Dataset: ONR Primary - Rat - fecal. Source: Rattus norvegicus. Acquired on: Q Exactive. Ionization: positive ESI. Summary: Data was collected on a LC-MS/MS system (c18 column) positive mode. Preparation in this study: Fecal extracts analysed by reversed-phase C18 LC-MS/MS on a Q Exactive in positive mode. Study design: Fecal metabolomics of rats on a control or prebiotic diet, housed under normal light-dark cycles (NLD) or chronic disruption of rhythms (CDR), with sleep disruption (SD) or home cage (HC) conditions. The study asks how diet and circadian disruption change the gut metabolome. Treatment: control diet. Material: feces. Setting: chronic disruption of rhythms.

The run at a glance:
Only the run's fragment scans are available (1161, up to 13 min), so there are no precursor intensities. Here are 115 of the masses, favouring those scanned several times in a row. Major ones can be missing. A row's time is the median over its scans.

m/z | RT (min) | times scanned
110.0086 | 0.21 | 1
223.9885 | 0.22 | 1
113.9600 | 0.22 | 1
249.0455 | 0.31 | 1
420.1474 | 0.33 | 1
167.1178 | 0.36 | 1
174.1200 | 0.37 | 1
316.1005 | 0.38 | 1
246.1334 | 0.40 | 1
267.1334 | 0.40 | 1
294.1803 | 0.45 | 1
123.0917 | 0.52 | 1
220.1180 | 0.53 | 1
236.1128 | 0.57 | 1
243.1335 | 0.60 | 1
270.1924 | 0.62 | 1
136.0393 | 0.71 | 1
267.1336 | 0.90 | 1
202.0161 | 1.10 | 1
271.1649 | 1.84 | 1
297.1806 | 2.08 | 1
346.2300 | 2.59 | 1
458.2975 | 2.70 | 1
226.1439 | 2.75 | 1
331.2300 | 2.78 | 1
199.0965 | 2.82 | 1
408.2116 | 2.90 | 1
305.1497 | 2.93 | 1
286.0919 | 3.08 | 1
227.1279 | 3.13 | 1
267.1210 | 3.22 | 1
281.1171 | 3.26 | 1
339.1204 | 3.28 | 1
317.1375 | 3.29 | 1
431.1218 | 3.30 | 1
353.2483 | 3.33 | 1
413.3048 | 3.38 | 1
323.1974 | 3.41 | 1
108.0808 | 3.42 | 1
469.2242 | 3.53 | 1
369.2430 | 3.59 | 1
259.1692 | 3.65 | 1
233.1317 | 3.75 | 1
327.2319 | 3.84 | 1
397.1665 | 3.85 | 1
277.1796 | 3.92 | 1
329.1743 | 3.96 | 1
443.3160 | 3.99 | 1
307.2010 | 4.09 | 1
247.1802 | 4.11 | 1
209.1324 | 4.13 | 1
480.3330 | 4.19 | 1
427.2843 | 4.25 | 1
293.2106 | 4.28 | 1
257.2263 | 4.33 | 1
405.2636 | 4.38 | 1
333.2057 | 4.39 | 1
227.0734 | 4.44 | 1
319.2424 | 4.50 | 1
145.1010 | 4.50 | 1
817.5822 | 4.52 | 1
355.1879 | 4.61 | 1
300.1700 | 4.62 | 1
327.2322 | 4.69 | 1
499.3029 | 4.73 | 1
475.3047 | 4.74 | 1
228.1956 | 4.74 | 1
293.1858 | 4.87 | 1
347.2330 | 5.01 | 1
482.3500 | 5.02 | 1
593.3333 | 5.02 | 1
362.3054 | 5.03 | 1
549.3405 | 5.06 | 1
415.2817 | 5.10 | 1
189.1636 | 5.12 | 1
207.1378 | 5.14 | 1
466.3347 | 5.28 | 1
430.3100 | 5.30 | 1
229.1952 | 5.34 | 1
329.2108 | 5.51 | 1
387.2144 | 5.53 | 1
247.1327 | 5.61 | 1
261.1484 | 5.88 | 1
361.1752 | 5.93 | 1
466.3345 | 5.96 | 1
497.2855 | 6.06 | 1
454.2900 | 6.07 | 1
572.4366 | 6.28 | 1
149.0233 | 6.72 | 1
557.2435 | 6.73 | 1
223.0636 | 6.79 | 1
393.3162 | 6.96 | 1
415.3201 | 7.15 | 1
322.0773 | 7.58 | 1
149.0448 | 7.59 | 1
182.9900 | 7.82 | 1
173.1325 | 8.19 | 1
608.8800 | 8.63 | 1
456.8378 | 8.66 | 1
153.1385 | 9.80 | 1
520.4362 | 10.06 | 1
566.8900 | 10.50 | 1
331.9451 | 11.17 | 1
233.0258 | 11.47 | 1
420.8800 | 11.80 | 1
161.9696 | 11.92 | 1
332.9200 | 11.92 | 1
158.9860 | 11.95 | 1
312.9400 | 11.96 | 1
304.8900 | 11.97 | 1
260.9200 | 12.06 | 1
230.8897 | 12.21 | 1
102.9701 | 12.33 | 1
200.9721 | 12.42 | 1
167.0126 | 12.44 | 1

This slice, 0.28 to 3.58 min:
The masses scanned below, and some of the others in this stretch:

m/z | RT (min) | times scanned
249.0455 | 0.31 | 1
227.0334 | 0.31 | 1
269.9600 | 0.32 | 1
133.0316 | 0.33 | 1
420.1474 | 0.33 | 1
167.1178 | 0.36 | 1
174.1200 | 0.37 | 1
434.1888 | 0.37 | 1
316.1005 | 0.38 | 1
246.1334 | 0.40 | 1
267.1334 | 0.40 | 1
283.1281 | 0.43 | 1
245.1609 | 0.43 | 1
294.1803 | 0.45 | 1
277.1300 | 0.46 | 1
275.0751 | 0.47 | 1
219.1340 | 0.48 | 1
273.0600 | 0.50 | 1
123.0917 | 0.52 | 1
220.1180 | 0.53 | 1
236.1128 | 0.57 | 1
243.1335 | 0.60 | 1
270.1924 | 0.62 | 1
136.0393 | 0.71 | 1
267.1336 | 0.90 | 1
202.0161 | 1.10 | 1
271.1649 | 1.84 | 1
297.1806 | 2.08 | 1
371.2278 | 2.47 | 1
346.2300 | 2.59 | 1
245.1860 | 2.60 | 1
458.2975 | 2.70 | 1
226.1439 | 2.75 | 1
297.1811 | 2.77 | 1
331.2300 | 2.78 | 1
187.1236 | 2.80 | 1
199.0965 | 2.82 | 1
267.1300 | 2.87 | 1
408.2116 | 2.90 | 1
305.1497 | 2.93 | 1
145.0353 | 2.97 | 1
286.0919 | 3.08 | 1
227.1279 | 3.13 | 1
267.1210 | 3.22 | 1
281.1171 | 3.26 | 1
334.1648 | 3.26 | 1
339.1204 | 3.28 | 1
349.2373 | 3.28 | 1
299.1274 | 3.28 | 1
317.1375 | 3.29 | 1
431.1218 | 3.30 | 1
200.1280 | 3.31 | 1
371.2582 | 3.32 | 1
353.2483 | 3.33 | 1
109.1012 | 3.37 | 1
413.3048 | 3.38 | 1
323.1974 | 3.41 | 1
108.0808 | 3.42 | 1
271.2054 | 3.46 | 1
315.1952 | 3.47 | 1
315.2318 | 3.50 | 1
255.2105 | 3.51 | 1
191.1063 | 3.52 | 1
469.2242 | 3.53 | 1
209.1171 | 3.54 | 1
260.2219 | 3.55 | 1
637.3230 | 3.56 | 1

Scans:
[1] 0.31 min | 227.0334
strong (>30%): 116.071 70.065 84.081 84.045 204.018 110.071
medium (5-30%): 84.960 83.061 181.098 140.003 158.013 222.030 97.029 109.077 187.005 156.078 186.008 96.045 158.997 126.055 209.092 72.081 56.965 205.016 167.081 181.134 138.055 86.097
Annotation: Low-mass fragments fit 138.055 C7H8NO2+, 110.071 C5H8N3+, 97.029 C5H5O2+, 96.045 C5H6NO+, 84.045 C4H6NO+, 83.061 C4H7N2+, 72.081 C4H10N+, 70.065 C4H8N+. Possible markers: 110.071 (histidine immonium), 84.045 (glutamate or glutamine fragment), 70.065 (proline immonium). Ranked ion formulas (unconfirmed): C5H11N2O6S+ 0.11.

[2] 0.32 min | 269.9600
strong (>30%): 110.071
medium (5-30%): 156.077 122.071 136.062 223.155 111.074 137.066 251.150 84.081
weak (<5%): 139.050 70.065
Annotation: Unknown.

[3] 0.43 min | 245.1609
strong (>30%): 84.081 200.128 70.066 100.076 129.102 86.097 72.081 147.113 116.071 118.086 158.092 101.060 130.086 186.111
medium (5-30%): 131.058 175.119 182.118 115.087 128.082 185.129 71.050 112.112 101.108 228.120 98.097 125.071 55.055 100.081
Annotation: C10H21N4O3+; most likely C10H20N4O3 as [M+H]+. No structure assigned. (p = 0.83).
Annotated peaks: 185.129 C9H17N2O2+; 175.119 C6H15N4O2+; 158.092 C6H12N3O2+; 147.113 C6H15N2O2+; 130.086 C6H12NO2+; 129.102 C6H13N2O+; 128.082 C5H10N3O+; 125.071 C6H9N2O+; 118.086 C5H12NO2+; 116.071 C5H10NO2+; 115.087 C5H11N2O+; 112.112 C7H14N+; 101.108 C5H13N2+; 101.060 C5H9O2+; 100.076 C5H10NO+; 98.097 C6H12N+; 86.097 C5H12N+; 84.081 C5H10N+; 72.081 C4H10N+; 71.050 C4H7O+; 70.066 C4H8N+; 55.055 C4H7+

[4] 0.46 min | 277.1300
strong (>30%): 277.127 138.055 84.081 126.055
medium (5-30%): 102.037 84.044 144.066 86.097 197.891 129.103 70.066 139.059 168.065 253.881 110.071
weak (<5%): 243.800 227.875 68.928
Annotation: Low-mass fragments fit 144.066 C6H10NO3+, 138.055 C7H8NO2+, 129.103 C6H13N2O+, 110.071 C5H8N3+, 86.097 C5H12N+, 84.081 C5H10N+, 84.044 C4H6NO+, 70.066 C4H8N+. Possible markers: 84.081 (lysine or pipecolate immonium), 84.044 (glutamate or glutamine fragment). Ranked ion formulas (unconfirmed): C13H17N4O3+ 0.38.

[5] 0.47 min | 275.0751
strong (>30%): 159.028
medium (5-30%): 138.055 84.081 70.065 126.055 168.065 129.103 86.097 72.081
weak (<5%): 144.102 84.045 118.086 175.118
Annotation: Likely Deoxyinosine, O=c1[nH]cnc2c1ncn2C1CC(O)C(CO)O1 (C10H12N4O4, [M+Na]+). (p = 0.72).
Candidates for C10H12N4O4 [M+Na]+, with the chance of each: 0.72 Deoxyinosine, O=c1[nH]cnc2c1ncn2C1CC(O)C(CO)O1; 0.28 other
Annotated peaks: 168.065 C8H10NO3+; 159.028 C5H4N4NaO+; 138.055 C7H8NO2+; 126.055 C6H8NO2+; 84.081 C5H10N+; 84.045 C4H6NO+; 72.081 C4H10N+; 70.065 C4H8N+

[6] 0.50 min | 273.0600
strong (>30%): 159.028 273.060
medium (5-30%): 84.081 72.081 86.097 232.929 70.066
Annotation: C10H10N4NaO4+; most likely C10H10N4O4 as [M+Na]+. No structure assigned. (p = 0.79).
Candidates for C10H10N4O4 [M+Na]+, with the chance of each: 0.09 O=c1[nH]cnc2c1ncn2C1OC(CO)C2OC21; 0.03 O=c1[nH]cnc2c1ncn2C1OC(CO)=CC1O; 0.88 other
Annotated peaks: 273.060 C10H10N4NaO4+ precursor; 159.028 C5H4N4NaO+; 70.066 C4H8N+

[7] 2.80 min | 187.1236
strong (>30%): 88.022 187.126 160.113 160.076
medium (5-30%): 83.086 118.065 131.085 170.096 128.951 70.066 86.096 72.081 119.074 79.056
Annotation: Mass differences fit HCN to 160.113. Low-mass fragments fit 160.113 C11H14N+, 131.085 C10H11+, 118.065 C8H8N+, 83.086 C6H11+.

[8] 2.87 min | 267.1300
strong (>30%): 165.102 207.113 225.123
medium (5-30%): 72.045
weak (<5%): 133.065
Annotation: Low-mass fragments fit 72.045 C3H6NO+.

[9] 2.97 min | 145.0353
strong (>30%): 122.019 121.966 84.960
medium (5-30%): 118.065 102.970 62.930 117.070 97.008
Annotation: Unassigned.

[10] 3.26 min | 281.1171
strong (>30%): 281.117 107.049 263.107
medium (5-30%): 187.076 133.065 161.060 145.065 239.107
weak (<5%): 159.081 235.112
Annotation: Composition C18H17O3+; not identified further. (p = 1.00).
Annotated peaks: 281.117 C18H17O3+ precursor; 263.107 C18H15O2+; 239.107 C16H15O2+; 235.112 C17H15O+; 187.076 C12H11O2+; 161.060 C10H9O2+; 159.081 C11H11O+; 145.065 C10H9O+; 133.065 C9H9O+; 107.049 C7H7O+

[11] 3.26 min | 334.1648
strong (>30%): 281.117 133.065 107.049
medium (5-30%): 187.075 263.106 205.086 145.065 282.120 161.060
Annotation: C18H24NO5+; most likely C18H20O5 as [M+NH4]+. No structure assigned. (p = 0.99).
Annotated peaks: 281.117 C18H17O3+; 263.106 C18H15O2+; 205.086 C12H13O3+; 187.075 C12H11O2+; 161.060 C10H9O2+; 145.065 C10H9O+; 133.065 C9H9O+; 107.049 C7H7O+

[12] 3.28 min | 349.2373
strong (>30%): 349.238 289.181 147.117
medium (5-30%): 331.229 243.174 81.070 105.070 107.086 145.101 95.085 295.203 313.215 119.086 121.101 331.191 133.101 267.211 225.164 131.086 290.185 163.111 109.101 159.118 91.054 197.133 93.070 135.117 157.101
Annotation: Composition C21H33O4+; not identified further. (p = 1.00).
Annotated peaks: 349.238 C21H33O4+ precursor; 331.229 C21H31O3+; 289.181 C18H25O3+; 267.211 C20H27+; 243.174 C17H23O+; 159.118 C12H15+; 157.101 C12H13+; 147.117 C11H15+; 145.101 C11H13+; 135.117 C10H15+; 133.101 C10H13+; 131.086 C10H11+; 121.101 C9H13+; 119.086 C9H11+; 109.101 C8H13+; 107.086 C8H11+; 105.070 C8H9+; 95.085 C7H11+; 93.070 C7H9+; 91.054 C7H7+; 81.070 C6H9+

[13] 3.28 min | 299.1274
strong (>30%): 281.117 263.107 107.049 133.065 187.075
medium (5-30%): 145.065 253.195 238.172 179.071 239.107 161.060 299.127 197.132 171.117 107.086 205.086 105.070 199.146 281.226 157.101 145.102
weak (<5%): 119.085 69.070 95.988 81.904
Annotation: Comes out with scan 11, and the two masses fit one molecule, C18H20O5, as [M+NH4]+ there and [M+H-H2O]+ here. Without that clue: Level 3: C18H18O4 | [M+H]+ | Enterolactone or isomer | O=C1OCC(Cc2cccc(O)c2)C1Cc1cccc(O)c1.
Annotated peaks: 299.127 C18H19O4+ precursor; 281.117 C18H17O3+; 263.107 C18H15O2+; 239.107 C16H15O2+; 205.086 C12H13O3+; 187.075 C12H11O2+; 179.071 C10H11O3+; 161.060 C10H9O2+; 145.065 C10H9O+; 133.065 C9H9O+; 107.049 C7H7O+

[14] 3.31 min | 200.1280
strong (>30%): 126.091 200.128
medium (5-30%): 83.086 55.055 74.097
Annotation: Composition C10H18NO3+; not identified further. (p = 1.00).
Annotated peaks: 200.128 C10H18NO3+ precursor; 126.091 C7H12NO+; 83.086 C6H11+; 74.097 C4H12N+; 55.055 C4H7+

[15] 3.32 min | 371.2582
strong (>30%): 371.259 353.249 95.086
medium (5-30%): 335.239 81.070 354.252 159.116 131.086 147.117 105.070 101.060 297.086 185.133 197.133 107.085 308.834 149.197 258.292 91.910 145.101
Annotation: Composition C24H35O3+; not identified further. (p = 1.00). Likely class: Steroids and steroid derivatives.
Annotated peaks: 371.259 C24H35O3+ precursor; 353.249 C24H33O2+; 197.133 C15H17+; 185.133 C14H17+; 159.116 C12H15+; 147.117 C11H15+; 145.101 C11H13+; 131.086 C10H11+; 107.085 C8H11+; 105.070 C8H9+; 101.060 C5H9O2+; 95.086 C7H11+; 81.070 C6H9+

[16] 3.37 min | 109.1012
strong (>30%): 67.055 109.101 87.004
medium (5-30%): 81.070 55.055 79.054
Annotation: Composition C8H13+; not identified further. (p = 1.00).
Annotated peaks: 109.101 C8H13+ precursor; 81.070 C6H9+; 79.054 C6H7+; 67.055 C5H7+; 55.055 C4H7+

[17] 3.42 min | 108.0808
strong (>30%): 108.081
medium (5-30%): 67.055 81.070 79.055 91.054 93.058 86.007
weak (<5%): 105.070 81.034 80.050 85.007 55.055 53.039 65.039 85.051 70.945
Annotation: Composition C7H10N+; not identified further. (p = 1.00).
Annotated peaks: 108.081 C7H10N+ precursor; 93.058 C6H7N+•; 91.054 C7H7+; 81.070 C6H9+; 80.050 C5H6N+; 79.055 C6H7+; 67.055 C5H7+; 65.039 C5H5+; 55.055 C4H7+; 53.039 C4H5+

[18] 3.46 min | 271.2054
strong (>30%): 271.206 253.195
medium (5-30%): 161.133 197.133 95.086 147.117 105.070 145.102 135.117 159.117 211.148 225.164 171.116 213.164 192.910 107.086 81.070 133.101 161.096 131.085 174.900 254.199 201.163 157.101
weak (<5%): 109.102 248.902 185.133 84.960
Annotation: Composition C19H27O+; not identified further. (p = 1.00).
Annotated peaks: 271.206 C19H27O+ precursor; 253.195 C19H25+; 225.164 C17H21+; 213.164 C16H21+; 211.148 C16H19+; 201.163 C15H21+; 197.133 C15H17+; 185.133 C14H17+; 171.116 C13H15+; 161.133 C12H17+; 161.096 C11H13O+; 159.117 C12H15+; 157.101 C12H13+; 147.117 C11H15+; 145.102 C11H13+; 135.117 C10H15+; 133.101 C10H13+; 131.085 C10H11+; 109.102 C8H13+; 107.086 C8H11+; 105.070 C8H9+; 95.086 C7H11+; 81.070 C6H9+

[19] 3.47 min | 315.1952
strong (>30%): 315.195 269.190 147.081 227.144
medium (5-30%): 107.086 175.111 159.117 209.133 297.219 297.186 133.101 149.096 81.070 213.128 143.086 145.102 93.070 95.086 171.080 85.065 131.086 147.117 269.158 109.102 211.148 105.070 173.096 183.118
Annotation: Composition C20H27O3+; not identified further. (p = 1.00).
Annotated peaks: 315.195 C20H27O3+ precursor; 297.186 C20H25O2+; 269.190 C19H25O+; 227.144 C16H19O+; 213.128 C15H17O+; 211.148 C16H19+; 209.133 C16H17+; 183.118 C14H15+; 175.111 C12H15O+; 173.096 C12H13O+; 171.080 C12H11O+; 159.117 C12H15+; 149.096 C10H13O+; 147.117 C11H15+; 147.081 C10H11O+; 145.102 C11H13+; 143.086 C11H11+; 133.101 C10H13+; 131.086 C10H11+; 109.102 C8H13+; 107.086 C8H11+; 105.070 C8H9+; 95.086 C7H11+; 93.070 C7H9+; 85.065 C5H9O+; 81.070 C6H9+

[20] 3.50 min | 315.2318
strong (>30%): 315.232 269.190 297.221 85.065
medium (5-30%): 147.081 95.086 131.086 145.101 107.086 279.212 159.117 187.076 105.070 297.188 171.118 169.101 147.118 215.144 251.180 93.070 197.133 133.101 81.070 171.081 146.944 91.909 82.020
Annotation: Composition C21H31O2+; not identified further. (p = 1.00).
Annotated peaks: 315.232 C21H31O2+ precursor; 297.221 C21H29O+; 279.212 C21H27+; 269.190 C19H25O+; 251.180 C19H23+; 215.144 C15H19O+; 197.133 C15H17+; 187.076 C12H11O2+; 171.118 C13H15+; 171.081 C12H11O+; 169.101 C13H13+; 159.117 C12H15+; 147.118 C11H15+; 147.081 C10H11O+; 145.101 C11H13+; 133.101 C10H13+; 131.086 C10H11+; 107.086 C8H11+; 105.070 C8H9+; 95.086 C7H11+; 93.070 C7H9+; 85.065 C5H9O+; 81.070 C6H9+

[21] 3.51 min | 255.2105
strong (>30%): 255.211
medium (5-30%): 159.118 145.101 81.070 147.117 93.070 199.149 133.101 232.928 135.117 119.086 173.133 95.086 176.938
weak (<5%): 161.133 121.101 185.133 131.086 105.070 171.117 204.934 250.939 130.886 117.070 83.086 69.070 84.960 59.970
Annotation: Composition C19H27+; not identified further. (p = 1.00). Likely class: Steroids and steroid derivatives.
Annotated peaks: 255.211 C19H27+ precursor; 199.149 C15H19+; 185.133 C14H17+; 173.133 C13H17+; 171.117 C13H15+; 161.133 C12H17+; 159.118 C12H15+; 147.117 C11H15+; 145.101 C11H13+; 135.117 C10H15+; 133.101 C10H13+; 131.086 C10H11+; 121.101 C9H13+; 119.086 C9H11+; 117.070 C9H9+; 105.070 C8H9+; 95.086 C7H11+; 93.070 C7H9+; 83.086 C6H11+; 81.070 C6H9+; 69.070 C5H9+

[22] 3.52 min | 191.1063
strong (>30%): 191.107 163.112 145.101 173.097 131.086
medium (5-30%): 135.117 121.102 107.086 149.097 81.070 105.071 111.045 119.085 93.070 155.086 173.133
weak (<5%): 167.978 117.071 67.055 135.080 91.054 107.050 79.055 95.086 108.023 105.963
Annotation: Composition C12H15O2+; not identified further. (p = 1.00).
Annotated peaks: 191.107 C12H15O2+ precursor; 173.097 C12H13O+; 163.112 C11H15O+; 155.086 C12H11+; 149.097 C10H13O+; 145.101 C11H13+; 135.117 C10H15+; 135.080 C9H11O+; 131.086 C10H11+; 121.102 C9H13+; 119.085 C9H11+; 117.071 C9H9+; 111.045 C6H7O2+; 107.086 C8H11+; 107.050 C7H7O+; 105.071 C8H9+; 95.086 C7H11+; 93.070 C7H9+; 91.054 C7H7+; 81.070 C6H9+; 79.055 C6H7+; 67.055 C5H7+

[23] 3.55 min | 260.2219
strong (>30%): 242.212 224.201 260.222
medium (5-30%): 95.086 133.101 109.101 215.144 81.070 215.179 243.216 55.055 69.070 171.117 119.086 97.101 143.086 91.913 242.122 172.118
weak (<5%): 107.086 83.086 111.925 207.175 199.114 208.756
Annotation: C14H30NO3+; most likely C14H29NO3 as [M+H]+. No structure assigned. (p = 0.97).
Annotated peaks: 260.222 C14H30NO3+ precursor; 242.212 C14H28NO2+; 224.201 C14H26NO+; 207.175 C14H23O+; 133.101 C10H13+; 119.086 C9H11+; 109.101 C8H13+; 107.086 C8H11+; 97.101 C7H13+; 95.086 C7H11+; 83.086 C6H11+; 81.070 C6H9+; 69.070 C5H9+; 55.055 C4H7+

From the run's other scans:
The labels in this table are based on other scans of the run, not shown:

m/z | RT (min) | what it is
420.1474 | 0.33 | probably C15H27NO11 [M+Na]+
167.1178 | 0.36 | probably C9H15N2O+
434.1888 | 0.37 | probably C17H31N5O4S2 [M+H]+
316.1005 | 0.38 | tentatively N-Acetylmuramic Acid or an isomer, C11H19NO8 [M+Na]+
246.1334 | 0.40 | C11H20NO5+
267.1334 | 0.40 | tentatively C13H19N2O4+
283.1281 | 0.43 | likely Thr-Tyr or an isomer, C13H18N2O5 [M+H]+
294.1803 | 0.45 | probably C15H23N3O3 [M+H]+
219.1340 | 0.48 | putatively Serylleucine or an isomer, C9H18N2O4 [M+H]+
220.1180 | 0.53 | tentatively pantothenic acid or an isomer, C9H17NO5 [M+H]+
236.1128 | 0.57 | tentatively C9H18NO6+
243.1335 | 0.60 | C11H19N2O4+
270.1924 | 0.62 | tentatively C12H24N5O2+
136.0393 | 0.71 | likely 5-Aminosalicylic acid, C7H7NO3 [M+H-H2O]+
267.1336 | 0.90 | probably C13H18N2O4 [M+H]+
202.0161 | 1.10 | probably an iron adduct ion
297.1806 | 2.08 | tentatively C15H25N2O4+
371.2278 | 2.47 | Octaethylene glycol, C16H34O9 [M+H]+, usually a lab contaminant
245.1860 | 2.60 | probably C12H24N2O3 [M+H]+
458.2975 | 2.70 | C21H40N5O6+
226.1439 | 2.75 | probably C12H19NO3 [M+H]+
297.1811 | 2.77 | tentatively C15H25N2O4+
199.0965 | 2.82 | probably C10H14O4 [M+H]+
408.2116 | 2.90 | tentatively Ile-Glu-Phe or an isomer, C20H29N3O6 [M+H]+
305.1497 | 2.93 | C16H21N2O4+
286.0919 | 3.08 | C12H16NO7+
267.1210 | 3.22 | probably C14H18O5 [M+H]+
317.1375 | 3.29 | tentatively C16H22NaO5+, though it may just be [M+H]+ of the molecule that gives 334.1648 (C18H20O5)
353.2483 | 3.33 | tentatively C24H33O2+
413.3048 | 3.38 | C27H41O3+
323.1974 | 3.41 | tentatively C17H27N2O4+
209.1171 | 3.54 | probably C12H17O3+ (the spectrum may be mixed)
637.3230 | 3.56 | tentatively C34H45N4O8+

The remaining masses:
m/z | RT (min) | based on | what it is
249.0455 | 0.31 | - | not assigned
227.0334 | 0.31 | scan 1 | not assigned
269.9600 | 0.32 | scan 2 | not assigned
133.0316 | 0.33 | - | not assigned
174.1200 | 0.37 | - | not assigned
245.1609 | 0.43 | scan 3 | probably C10H20N4O3 [M+H]+
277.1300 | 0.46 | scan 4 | not assigned
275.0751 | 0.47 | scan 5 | likely Deoxyinosine, C10H12N4O4 [M+Na]+
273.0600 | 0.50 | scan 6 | probably C10H10N4O4 [M+Na]+
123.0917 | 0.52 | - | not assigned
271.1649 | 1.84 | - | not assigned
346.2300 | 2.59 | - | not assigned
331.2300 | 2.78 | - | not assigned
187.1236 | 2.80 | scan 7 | not assigned
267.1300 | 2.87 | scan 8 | not assigned
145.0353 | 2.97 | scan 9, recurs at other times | not assigned (perhaps background, or a peak's tail)
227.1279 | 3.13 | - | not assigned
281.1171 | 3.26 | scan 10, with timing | probably [M+H-H2O]+ of the molecule that gives 299.1274 (tentatively Enterolactone or an isomer)
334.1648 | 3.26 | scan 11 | probably C18H20O5 [M+NH4]+
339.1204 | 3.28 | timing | probably [M+Na]+ of the molecule that gives 334.1648 (C18H20O5)
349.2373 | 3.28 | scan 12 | C21H33O4+
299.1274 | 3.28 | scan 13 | tentatively Enterolactone or an isomer, C18H18O4 [M+H]+
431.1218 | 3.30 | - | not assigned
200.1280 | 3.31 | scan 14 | C10H18NO3+
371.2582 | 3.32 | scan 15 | C24H35O3+
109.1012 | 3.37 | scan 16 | C8H13+
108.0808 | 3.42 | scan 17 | C7H10N+
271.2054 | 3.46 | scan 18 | C19H27O+
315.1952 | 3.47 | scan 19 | C20H27O3+
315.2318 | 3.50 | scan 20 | C21H31O2+
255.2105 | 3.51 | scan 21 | C19H27+
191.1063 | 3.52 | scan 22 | C12H15O2+
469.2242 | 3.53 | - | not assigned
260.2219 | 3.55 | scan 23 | probably C14H29NO3 [M+H]+

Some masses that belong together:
- At 3.26 min, 2 masses probably come from one molecule, C18H20O5: 334.1648 [M+NH4]+ and 339.1204 [M+Na]+.
- At 3.28 min, 2 masses probably come from one molecule, tentatively Enterolactone or an isomer (C18H18O4): 299.1274 [M+H]+ and 281.1171 [M+H-H2O]+.